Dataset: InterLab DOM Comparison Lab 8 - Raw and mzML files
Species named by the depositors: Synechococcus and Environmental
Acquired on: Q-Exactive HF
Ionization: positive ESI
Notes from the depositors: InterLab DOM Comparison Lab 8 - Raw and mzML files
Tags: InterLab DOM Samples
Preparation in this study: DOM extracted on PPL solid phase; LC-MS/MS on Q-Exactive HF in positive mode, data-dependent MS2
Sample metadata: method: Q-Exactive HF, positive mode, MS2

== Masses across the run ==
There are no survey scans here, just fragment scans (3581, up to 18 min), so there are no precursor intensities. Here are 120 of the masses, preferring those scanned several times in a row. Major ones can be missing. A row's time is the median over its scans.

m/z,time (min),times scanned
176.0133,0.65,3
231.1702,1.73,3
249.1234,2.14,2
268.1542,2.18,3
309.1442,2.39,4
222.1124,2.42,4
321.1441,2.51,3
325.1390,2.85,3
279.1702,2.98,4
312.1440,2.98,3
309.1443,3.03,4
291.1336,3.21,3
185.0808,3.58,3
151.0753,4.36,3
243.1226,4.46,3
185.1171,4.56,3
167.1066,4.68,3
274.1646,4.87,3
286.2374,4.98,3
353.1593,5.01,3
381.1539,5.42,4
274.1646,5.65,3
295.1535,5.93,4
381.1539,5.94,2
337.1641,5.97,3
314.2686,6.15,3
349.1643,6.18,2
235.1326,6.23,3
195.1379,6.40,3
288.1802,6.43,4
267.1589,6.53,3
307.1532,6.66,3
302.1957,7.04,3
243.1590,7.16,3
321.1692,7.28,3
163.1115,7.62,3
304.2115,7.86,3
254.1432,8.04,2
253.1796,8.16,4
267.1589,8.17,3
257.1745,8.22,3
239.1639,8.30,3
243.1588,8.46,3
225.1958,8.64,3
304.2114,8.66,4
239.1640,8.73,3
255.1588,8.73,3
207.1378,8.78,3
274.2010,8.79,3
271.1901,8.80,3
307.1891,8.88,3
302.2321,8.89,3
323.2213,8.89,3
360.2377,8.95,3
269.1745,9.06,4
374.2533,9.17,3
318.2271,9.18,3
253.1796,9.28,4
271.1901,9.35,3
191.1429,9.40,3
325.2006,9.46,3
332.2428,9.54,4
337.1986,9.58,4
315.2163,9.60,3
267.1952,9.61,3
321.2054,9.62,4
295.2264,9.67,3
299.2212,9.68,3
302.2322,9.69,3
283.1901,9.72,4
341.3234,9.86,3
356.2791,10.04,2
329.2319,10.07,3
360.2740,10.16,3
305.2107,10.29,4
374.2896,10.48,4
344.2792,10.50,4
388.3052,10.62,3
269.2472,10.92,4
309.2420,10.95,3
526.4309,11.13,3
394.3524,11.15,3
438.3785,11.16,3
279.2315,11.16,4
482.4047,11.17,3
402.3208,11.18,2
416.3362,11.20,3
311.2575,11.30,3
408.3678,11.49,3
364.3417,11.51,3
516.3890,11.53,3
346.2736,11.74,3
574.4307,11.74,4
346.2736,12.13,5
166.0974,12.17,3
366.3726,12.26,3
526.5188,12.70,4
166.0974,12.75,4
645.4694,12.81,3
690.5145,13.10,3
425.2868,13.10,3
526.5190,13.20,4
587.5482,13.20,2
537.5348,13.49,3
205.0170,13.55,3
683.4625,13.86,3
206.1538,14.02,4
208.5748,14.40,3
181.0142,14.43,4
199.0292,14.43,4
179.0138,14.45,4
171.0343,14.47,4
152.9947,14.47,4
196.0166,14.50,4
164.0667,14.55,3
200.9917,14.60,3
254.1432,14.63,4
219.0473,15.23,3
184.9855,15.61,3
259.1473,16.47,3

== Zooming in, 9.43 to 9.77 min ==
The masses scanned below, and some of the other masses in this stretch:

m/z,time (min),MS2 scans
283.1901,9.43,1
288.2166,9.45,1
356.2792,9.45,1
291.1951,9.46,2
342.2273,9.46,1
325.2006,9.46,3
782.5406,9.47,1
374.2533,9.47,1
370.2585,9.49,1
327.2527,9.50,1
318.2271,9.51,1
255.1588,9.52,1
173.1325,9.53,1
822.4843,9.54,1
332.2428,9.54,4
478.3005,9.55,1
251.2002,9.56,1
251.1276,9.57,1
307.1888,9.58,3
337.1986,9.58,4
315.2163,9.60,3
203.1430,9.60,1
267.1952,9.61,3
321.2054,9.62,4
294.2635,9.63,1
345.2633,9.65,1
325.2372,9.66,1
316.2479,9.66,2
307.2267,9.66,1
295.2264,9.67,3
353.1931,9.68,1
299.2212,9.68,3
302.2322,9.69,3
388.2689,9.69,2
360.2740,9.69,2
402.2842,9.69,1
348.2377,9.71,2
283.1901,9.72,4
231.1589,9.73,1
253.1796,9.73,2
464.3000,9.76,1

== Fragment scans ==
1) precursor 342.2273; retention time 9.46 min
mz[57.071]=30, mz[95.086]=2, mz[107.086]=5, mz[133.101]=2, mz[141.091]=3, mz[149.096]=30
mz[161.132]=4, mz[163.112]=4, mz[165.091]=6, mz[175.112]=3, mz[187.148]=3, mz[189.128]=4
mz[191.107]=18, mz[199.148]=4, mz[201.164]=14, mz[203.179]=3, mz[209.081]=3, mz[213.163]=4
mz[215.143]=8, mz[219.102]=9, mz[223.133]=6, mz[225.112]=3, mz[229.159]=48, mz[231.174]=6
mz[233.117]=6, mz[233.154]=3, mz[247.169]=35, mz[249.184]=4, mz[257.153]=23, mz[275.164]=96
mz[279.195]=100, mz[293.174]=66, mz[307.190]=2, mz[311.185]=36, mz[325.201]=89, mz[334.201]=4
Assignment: C18H32NO5+; most likely C18H28O5 as [M+NH4]+. No structure assigned.
Peaks:
57.071 C4H9+
107.086 C8H11+
149.096 C10H13O+
163.112 C11H15O+
165.091 C10H13O2+
199.148 C15H19+
201.164 C15H21+
215.143 C15H19O+
223.133 C13H19O3+
229.159 C16H21O+
231.174 C16H23O+
247.169 C16H23O2+
257.153 C17H21O2+
275.164 C17H23O3+
279.195 C17H27O3+ (CH5NO2 lost)
293.174 C17H25O4+
311.185 C17H27O5+ (CH5N lost)
325.201 C18H29O5+ (NH3 lost)

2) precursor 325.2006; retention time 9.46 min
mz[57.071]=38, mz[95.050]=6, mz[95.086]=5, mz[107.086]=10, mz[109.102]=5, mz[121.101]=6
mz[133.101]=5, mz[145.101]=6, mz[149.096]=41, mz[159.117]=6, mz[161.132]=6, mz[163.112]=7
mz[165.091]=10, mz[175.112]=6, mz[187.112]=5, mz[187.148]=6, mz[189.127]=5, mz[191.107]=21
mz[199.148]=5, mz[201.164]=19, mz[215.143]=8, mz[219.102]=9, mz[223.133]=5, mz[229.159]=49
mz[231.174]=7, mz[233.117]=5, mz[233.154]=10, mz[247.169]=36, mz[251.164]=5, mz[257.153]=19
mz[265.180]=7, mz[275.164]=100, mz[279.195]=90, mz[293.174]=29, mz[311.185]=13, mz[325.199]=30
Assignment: Elutes with scan 1, and together they fit one molecule, C18H28O5, as [M+NH4]+ there and [M+H]+ here. That would make the ion C18H29O5+.
Peaks:
57.071 C4H9+
95.050 C6H7O+
95.086 C7H11+
107.086 C8H11+
109.102 C8H13+
121.101 C9H13+
133.101 C10H13+
145.101 C11H13+
149.096 C10H13O+
159.117 C12H15+
161.132 C12H17+
163.112 C11H15O+
165.091 C10H13O2+
175.112 C12H15O+
187.148 C14H19+
189.127 C13H17O+
191.107 C12H15O2+
199.148 C15H19+
201.164 C15H21+
215.143 C15H19O+
223.133 C13H19O3+
229.159 C16H21O+
231.174 C16H23O+ (C2H6O4 lost)
233.154 C15H21O2+ (C3H8O3 lost)
247.169 C16H23O2+ (C2H6O3 lost)
251.164 C15H23O3+ (C3H6O2 lost)
257.153 C17H21O2+
265.180 C16H25O3+ (C2H4O2 lost)
275.164 C17H23O3+
279.195 C17H27O3+ (CH2O2 lost)
293.174 C17H25O4+ (CH4O lost)
311.185 C17H27O5+ (CH2 lost)
325.199 C18H29O5+ (precursor)

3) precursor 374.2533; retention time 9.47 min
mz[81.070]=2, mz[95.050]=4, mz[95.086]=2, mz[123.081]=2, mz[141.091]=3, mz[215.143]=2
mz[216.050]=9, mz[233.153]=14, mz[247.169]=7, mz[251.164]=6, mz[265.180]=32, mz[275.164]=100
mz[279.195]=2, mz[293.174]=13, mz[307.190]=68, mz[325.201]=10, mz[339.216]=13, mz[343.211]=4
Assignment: C19H36NO6+; most likely C19H32O6 as [M+NH4]+. No structure assigned.
Peaks:
247.169 C16H23O2+
265.180 C16H25O3+
275.164 C17H23O3+
293.174 C17H25O4+
307.190 C18H27O4+
325.201 C18H29O5+
339.216 C19H31O5+ (H2O + NH3 lost)

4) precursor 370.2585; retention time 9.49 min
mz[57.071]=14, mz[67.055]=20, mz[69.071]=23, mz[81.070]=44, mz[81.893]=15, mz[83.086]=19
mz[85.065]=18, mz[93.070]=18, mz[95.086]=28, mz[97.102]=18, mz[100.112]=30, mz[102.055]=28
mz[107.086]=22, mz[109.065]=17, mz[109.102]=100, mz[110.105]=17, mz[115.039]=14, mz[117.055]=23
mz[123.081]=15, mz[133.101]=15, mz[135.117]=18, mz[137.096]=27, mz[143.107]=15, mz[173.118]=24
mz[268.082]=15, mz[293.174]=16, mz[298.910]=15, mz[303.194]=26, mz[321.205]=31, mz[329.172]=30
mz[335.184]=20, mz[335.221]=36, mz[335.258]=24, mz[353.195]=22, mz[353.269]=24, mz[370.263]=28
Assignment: Ion formula C20H36NO5+; adduct and structure open.
Peaks:
57.071 C4H9+
67.055 C5H7+
69.071 C5H9+
81.070 C6H9+
83.086 C6H11+
85.065 C5H9O+
93.070 C7H9+
95.086 C7H11+
97.102 C7H13+
107.086 C8H11+
109.065 C7H9O+
109.102 C8H13+
115.039 C5H7O3+
117.055 C5H9O3+
123.081 C8H11O+
133.101 C10H13+
135.117 C10H15+
137.096 C9H13O+
143.107 C8H15O2+
173.118 C9H17O3+
335.221 C20H31O4+ (H2O + NH3 lost)
370.263 C20H36NO5+ (precursor)

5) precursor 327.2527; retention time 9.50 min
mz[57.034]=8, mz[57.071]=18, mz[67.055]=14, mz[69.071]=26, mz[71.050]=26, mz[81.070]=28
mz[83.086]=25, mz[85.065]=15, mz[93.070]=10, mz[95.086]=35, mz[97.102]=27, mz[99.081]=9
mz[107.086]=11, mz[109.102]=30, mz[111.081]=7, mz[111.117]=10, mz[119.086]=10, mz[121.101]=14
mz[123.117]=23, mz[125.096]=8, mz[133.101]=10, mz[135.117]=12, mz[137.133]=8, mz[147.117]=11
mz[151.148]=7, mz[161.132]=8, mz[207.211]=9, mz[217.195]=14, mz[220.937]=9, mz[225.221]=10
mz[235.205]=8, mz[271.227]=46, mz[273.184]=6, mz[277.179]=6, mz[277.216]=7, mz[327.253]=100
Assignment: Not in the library, but it fragments like MG 18:1 offset by -30.0470 = -C2H6. So [M+H]+ of C19H34O4. The formula is firmer than the structure.
Peaks:
57.034 C3H5O+
57.071 C4H9+
67.055 C5H7+
69.071 C5H9+
71.050 C4H7O+
81.070 C6H9+
83.086 C6H11+
85.065 C5H9O+
93.070 C7H9+
95.086 C7H11+
97.102 C7H13+
99.081 C6H11O+
107.086 C8H11+
109.102 C8H13+
111.081 C7H11O+
111.117 C8H15+
119.086 C9H11+
121.101 C9H13+
123.117 C9H15+
125.096 C8H13O+
133.101 C10H13+
135.117 C10H15+
137.133 C10H17+
147.117 C11H15+
151.148 C11H19+
161.132 C12H17+
217.195 C16H25+
327.253 C19H35O4+ (precursor)

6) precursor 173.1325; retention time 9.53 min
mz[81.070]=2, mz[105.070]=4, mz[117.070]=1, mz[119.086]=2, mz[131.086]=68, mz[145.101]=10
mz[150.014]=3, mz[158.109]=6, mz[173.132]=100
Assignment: Ion formula C13H17+; adduct and structure open.
Peaks:
105.070 C8H9+ (C5H8 lost)
131.086 C10H11+ (C3H6 lost)
145.101 C11H13+ (C2H4 lost)
173.132 C13H17+ (precursor)

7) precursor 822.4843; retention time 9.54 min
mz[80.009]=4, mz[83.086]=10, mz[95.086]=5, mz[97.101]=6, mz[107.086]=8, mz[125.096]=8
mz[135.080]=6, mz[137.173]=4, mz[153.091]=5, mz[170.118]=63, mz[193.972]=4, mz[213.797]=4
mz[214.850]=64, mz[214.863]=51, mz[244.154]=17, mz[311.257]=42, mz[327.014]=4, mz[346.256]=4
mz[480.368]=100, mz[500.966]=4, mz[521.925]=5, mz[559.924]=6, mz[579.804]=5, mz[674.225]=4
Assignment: Small ions: 170.118 C9H16NO2+, 135.080 C9H11O+, 125.096 C8H13O+, 107.086 C8H11+, 97.101 C7H13+, 83.086 C6H11+.

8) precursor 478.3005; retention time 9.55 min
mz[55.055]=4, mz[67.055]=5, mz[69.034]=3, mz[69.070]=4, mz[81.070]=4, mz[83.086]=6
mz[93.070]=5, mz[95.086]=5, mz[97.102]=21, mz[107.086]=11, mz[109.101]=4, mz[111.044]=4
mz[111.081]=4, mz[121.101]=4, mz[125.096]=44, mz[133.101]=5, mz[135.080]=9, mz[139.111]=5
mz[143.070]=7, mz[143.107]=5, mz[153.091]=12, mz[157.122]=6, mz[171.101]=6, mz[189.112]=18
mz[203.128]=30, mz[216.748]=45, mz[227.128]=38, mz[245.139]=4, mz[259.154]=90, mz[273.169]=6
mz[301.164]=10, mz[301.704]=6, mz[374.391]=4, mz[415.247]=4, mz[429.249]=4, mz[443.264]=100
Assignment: Best ion formula, uncertain: C23H44NO9+.
Peaks:
55.055 C4H7+
67.055 C5H7+
69.070 C5H9+
83.086 C6H11+
93.070 C7H9+
95.086 C7H11+
97.102 C7H13+
107.086 C8H11+
125.096 C8H13O+
133.101 C10H13+
135.080 C9H11O+
139.111 C9H15O+
143.070 C7H11O3+
143.107 C8H15O2+
153.091 C9H13O2+
157.122 C9H17O2+
171.101 C9H15O3+
189.112 C9H17O4+
203.128 C10H19O4+
227.128 C12H19O4+
259.154 C13H23O5+
273.169 C14H25O5+
301.164 C15H25O6+
443.264 C23H39O8+ (H2O + NH3 lost)

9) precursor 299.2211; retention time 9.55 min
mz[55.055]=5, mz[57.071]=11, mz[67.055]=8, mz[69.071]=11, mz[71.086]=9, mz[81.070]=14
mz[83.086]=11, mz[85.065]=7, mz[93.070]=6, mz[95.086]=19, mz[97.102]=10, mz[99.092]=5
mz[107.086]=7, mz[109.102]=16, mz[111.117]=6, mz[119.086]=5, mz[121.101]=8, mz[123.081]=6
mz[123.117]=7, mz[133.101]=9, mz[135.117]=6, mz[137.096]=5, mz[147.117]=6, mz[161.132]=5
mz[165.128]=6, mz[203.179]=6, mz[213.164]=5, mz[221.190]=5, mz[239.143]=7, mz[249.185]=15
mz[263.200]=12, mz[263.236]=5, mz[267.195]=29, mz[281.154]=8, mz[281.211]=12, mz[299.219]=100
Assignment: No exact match. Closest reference: Isorangiformic acid, CCCCCCCCCCCCCCC(C(=O)O)C(CC(=O)O)C(=O)OC ([M+H]+ 387.2741), shifted by -88.0524 (-C4H8O2). Formula C17H30O4, [M+H]+. The formula is firmer than the structure.
Peaks:
55.055 C4H7+
57.071 C4H9+
67.055 C5H7+
69.071 C5H9+
71.086 C5H11+
81.070 C6H9+
83.086 C6H11+
93.070 C7H9+
95.086 C7H11+
97.102 C7H13+
107.086 C8H11+
109.102 C8H13+
111.117 C8H15+
119.086 C9H11+
121.101 C9H13+
123.081 C8H11O+
123.117 C9H15+
133.101 C10H13+
135.117 C10H15+
147.117 C11H15+
161.132 C12H17+
203.179 C15H23+
213.164 C16H21+
221.190 C15H25O+ (C2H6O3 lost)
249.185 C16H25O2+
267.195 C16H27O3+ (CH4O lost)
281.211 C17H29O3+ (H2O lost)
299.219 C17H31O4+ (precursor)

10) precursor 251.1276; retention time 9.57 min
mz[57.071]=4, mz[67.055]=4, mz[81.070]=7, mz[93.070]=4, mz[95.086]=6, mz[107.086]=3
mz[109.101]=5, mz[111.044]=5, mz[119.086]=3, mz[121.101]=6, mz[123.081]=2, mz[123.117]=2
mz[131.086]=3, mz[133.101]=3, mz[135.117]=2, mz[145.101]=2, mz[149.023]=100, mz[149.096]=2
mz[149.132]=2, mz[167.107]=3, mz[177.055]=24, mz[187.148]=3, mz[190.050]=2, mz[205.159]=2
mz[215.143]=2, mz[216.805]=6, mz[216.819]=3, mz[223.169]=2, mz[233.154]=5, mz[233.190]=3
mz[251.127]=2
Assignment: Ion formula C14H19O4+; adduct and structure open. Possibly formed in the source.
Peaks:
67.055 C5H7+
81.070 C6H9+
95.086 C7H11+
109.101 C8H13+
111.044 C6H7O2+
121.101 C9H13+
149.023 C8H5O3+
177.055 C10H9O3+ (C4H10O lost)
251.127 C14H19O4+ (precursor)

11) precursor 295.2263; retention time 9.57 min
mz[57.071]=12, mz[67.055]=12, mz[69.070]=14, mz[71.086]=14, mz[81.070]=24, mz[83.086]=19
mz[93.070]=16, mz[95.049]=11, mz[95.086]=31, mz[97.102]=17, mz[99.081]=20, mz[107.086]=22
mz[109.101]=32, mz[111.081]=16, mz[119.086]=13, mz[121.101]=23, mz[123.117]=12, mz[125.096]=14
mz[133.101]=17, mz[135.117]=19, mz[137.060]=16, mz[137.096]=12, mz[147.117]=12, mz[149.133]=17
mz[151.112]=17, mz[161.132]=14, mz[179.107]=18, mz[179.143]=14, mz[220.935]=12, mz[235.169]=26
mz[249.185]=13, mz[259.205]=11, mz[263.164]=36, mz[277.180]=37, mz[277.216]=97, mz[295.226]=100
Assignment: Ion formula C18H31O3+; adduct and structure open.
Peaks:
57.071 C4H9+
67.055 C5H7+
69.070 C5H9+
71.086 C5H11+
81.070 C6H9+
83.086 C6H11+
93.070 C7H9+
95.049 C6H7O+
95.086 C7H11+
97.102 C7H13+
99.081 C6H11O+
107.086 C8H11+
109.101 C8H13+
111.081 C7H11O+
119.086 C9H11+
121.101 C9H13+
123.117 C9H15+
125.096 C8H13O+
133.101 C10H13+
135.117 C10H15+
137.060 C8H9O2+
137.096 C9H13O+
147.117 C11H15+
149.133 C11H17+
151.112 C10H15O+
161.132 C12H17+
179.107 C11H15O2+
179.143 C12H19O+
235.169 C15H23O2+ (C3H8O lost)
249.185 C16H25O2+ (C2H6O lost)
259.205 C18H27O+ (2 H2O lost)
277.216 C18H29O2+ (H2O lost)
295.226 C18H31O3+ (precursor)

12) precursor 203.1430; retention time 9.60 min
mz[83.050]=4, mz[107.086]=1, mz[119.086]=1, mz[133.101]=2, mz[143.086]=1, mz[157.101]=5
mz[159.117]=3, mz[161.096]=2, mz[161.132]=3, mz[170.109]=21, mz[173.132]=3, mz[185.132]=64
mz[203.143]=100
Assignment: Ion formula C14H19O+; adduct and structure open.
Peaks:
83.050 C5H7O+
157.101 C12H13+ (C2H6O lost)
159.117 C12H15+ (C2H4O lost)
161.132 C12H17+ (C2H2O lost)
170.109 C13H14+•
173.132 C13H17+ (CH2O lost)
185.132 C14H17+ (H2O lost)
203.143 C14H19O+ (precursor)

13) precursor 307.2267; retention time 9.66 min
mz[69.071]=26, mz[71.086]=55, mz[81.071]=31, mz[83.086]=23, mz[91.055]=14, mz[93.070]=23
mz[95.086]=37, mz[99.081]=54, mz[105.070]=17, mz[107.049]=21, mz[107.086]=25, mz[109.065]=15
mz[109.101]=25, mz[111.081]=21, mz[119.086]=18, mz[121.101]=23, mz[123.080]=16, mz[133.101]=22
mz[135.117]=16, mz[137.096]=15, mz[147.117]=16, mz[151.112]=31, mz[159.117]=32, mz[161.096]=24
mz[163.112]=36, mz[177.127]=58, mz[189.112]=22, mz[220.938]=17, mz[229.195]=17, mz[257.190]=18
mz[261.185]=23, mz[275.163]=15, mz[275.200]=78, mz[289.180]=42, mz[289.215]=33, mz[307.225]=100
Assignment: Ion formula C19H31O3+; adduct and structure open.
Peaks:
69.071 C5H9+
71.086 C5H11+
81.071 C6H9+
83.086 C6H11+
91.055 C7H7+
93.070 C7H9+
95.086 C7H11+
99.081 C6H11O+
105.070 C8H9+
107.049 C7H7O+
107.086 C8H11+
109.065 C7H9O+
109.101 C8H13+
111.081 C7H11O+
119.086 C9H11+
121.101 C9H13+
123.080 C8H11O+
133.101 C10H13+
135.117 C10H15+
137.096 C9H13O+
147.117 C11H15+
151.112 C10H15O+
159.117 C12H15+
161.096 C11H13O+
163.112 C11H15O+
177.127 C12H17O+
229.195 C17H25+ (C2H6O3 lost)
257.190 C18H25O+
261.185 C17H25O2+ (C2H6O lost)
275.200 C18H27O2+ (CH4O lost)
307.225 C19H31O3+ (precursor)

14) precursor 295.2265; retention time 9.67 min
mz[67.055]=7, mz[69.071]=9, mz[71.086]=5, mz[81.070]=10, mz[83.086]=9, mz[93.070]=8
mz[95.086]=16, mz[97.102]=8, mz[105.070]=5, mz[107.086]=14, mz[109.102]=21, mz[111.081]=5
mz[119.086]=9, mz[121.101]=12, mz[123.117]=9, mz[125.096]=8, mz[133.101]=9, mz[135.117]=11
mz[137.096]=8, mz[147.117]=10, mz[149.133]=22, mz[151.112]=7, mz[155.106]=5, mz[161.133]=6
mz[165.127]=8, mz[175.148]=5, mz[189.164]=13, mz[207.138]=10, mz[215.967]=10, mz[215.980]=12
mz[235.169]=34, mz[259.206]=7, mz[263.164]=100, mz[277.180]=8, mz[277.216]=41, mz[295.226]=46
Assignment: Ion formula C18H31O3+; adduct and structure open.
Peaks:
67.055 C5H7+
69.071 C5H9+
71.086 C5H11+
81.070 C6H9+
83.086 C6H11+
93.070 C7H9+
95.086 C7H11+
97.102 C7H13+
105.070 C8H9+
107.086 C8H11+
109.102 C8H13+
111.081 C7H11O+
119.086 C9H11+
121.101 C9H13+
123.117 C9H15+
125.096 C8H13O+
133.101 C10H13+
135.117 C10H15+
137.096 C9H13O+
147.117 C11H15+
149.133 C11H17+
151.112 C10H15O+
155.106 C9H15O2+
161.133 C12H17+
165.127 C11H17O+
175.148 C13H19+
189.164 C14H21+
207.138 C13H19O2+ (C5H12O lost)
235.169 C15H23O2+ (C3H8O lost)
259.206 C18H27O+ (2 H2O lost)
277.216 C18H29O2+ (H2O lost)
295.226 C18H31O3+ (precursor)

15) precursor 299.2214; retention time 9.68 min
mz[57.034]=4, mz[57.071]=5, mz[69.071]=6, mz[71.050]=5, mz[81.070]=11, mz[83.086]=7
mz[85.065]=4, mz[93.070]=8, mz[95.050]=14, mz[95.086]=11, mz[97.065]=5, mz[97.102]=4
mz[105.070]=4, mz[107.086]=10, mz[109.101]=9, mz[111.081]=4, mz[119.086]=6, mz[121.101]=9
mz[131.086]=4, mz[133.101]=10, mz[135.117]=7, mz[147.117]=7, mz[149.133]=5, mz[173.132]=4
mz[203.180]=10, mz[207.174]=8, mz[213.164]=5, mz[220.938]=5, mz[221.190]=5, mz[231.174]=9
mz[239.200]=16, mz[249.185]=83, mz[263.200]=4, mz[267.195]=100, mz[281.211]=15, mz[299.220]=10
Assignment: C17H31O4+; most likely C17H30O4 as [M+H]+. No structure assigned.
Peaks:
57.034 C3H5O+
57.071 C4H9+
69.071 C5H9+
71.050 C4H7O+
81.070 C6H9+
83.086 C6H11+
85.065 C5H9O+
93.070 C7H9+
95.050 C6H7O+
95.086 C7H11+
97.065 C6H9O+
97.102 C7H13+
105.070 C8H9+
107.086 C8H11+
109.101 C8H13+
111.081 C7H11O+
119.086 C9H11+
121.101 C9H13+
133.101 C10H13+
135.117 C10H15+
147.117 C11H15+
149.133 C11H17+
203.180 C15H23+
207.174 C14H23O+ (C3H8O3 lost)
213.164 C16H21+
221.190 C15H25O+ (C2H6O3 lost)
231.174 C16H23O+
239.200 C15H27O2+ (C2H4O2 lost)
249.185 C16H25O2+
263.200 C17H27O2+ (2 H2O lost)
267.195 C16H27O3+ (CH4O lost)
281.211 C17H29O3+ (H2O lost)
299.220 C17H31O4+ (precursor)

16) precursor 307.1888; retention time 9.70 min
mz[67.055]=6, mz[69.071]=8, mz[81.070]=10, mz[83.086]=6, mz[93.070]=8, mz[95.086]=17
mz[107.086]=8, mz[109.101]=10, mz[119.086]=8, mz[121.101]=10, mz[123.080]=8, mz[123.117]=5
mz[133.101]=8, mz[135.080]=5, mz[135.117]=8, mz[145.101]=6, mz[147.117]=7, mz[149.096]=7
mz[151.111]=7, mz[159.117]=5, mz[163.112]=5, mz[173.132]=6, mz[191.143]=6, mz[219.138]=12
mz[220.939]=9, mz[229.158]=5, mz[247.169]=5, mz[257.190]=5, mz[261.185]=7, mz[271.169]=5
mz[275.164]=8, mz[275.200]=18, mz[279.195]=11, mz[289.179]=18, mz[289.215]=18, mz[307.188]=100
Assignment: Neutral losses: H2O to 289.179, CO to 279.195, CH4O to 275.164, C2H4O2 to 247.169. Small ions: 163.112 C11H15O+, 159.117 C12H15+, 149.096 C10H13O+, 147.117 C11H15+, 145.101 C11H13+, 135.117 C10H15+, 135.080 C9H11O+, 133.101 C10H13+, 123.117 C9H15+, 123.080 C8H11O+, 121.101 C9H13+, 119.086 C9H11+, 109.101 C8H13+, 107.086 C8H11+, 95.086 C7H11+, 93.070 C7H9+, 83.086 C6H11+, 81.070 C6H9+, 69.071 C5H9+, 67.055 C5H7+.

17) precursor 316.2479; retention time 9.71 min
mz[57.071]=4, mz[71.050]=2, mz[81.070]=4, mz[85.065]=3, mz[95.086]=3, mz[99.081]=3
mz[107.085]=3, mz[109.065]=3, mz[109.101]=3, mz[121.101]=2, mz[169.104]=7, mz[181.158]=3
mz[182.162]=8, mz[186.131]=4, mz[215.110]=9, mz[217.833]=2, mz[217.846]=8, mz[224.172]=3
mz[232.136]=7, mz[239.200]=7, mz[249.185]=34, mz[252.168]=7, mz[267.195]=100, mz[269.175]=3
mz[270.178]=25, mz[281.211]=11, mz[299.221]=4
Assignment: Appears at about the same time as scan 9, and the two masses fit one molecule, C17H30O4, as [M+H]+ there and [M+NH4]+ here. The ion is then C17H34NO4+.
Peaks:
57.071 C4H9+
239.200 C15H27O2+ (C2H7NO2 lost)
249.185 C16H25O2+
267.195 C16H27O3+
281.211 C17H29O3+ (H2O + NH3 lost)

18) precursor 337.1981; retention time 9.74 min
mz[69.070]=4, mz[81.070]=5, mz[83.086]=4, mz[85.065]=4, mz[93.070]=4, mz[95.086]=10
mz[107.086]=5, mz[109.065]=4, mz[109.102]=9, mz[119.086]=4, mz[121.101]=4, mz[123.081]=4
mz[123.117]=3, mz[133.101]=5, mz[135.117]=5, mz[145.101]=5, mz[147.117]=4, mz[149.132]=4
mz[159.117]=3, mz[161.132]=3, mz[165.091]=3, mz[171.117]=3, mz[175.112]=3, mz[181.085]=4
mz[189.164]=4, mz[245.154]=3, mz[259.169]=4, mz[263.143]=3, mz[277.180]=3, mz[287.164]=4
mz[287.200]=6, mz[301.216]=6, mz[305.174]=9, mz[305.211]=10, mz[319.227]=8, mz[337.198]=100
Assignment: C17H30NaO5+; most likely C17H30O5 as [M+Na]+. No structure assigned. Another ion of the same compound would help confirm this.
Peaks:
69.070 C5H9+
81.070 C6H9+
83.086 C6H11+
85.065 C5H9O+
93.070 C7H9+
95.086 C7H11+
107.086 C8H11+
109.065 C7H9O+
109.102 C8H13+
119.086 C9H11+
121.101 C9H13+
123.081 C8H11O+
123.117 C9H15+
133.101 C10H13+
135.117 C10H15+
145.101 C11H13+
147.117 C11H15+
149.132 C11H17+
159.117 C12H15+
161.132 C12H17+
165.091 C10H13O2+
171.117 C13H15+
175.112 C12H15O+
189.164 C14H21+
245.154 C16H21O2+
277.180 C17H25O3+
337.198 C17H30NaO5+ (precursor)

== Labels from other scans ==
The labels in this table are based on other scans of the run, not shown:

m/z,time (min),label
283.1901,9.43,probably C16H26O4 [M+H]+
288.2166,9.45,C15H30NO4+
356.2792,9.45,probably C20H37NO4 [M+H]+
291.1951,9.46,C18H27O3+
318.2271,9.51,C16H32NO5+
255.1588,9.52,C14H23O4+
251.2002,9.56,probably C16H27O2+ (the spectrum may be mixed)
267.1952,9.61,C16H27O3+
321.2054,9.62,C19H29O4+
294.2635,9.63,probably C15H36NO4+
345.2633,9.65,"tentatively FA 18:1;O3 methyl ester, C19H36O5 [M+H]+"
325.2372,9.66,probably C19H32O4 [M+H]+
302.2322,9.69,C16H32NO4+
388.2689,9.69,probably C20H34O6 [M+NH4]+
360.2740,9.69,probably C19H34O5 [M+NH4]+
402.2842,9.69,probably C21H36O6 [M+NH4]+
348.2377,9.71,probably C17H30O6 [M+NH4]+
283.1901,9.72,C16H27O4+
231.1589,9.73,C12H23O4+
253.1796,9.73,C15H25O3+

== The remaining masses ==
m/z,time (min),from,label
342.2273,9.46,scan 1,probably C18H28O5 [M+NH4]+
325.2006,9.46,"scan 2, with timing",probably [M+H]+ of the molecule that gives 342.2273 (C18H28O5)
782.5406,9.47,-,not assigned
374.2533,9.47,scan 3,probably C19H32O6 [M+NH4]+
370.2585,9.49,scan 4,C20H36NO5+
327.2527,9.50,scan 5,probably C19H34O4 [M+H]+
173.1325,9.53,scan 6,C13H17+
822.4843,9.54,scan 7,not assigned
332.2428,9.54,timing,probably [M+NH4]+ of the molecule that gives 337.1986 (C17H30O5)
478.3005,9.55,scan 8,tentatively C23H44NO9+
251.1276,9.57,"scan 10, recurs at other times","C14H19O4+ (perhaps background, or a peak's tail)"
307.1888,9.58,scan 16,not assigned
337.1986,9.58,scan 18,probably C17H30O5 [M+Na]+
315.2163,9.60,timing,probably [M+H]+ of the molecule that gives 337.1986 (C17H30O5)
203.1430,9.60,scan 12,C14H19O+
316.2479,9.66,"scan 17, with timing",probably [M+NH4]+ of the molecule that gives 299.2212 (C17H30O4)
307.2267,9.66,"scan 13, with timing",probably [M+H-H2O]+ of the molecule that gives 325.2372 (C19H32O4)
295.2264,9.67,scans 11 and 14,C18H31O3+
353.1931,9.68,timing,probably [M+Na]+ of the molecule that gives 348.2377 (C17H30O6)
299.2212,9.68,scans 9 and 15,probably C17H30O4 [M+H]+
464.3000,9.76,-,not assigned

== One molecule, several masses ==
- At 9.46 min, 2 masses probably come from one molecule, C18H28O5: 342.2273 [M+NH4]+ and 325.2006 [M+H]+.
- At 9.58 min, 3 masses probably come from one molecule, C17H30O5: 337.1986 [M+Na]+, 315.2163 [M+H]+ and 332.2428 [M+NH4]+.
- At 9.66 min, 2 masses probably come from one molecule, C19H32O4: 325.2372 [M+H]+ and 307.2267 [M+H-H2O]+.
- At 9.68 min, 2 masses probably come from one molecule, C17H30O4: 299.2212 [M+H]+ and 316.2479 [M+NH4]+.
- At 9.71 min, 2 masses probably come from one molecule, C17H30O6: 348.2377 [M+NH4]+ and 353.1931 [M+Na]+.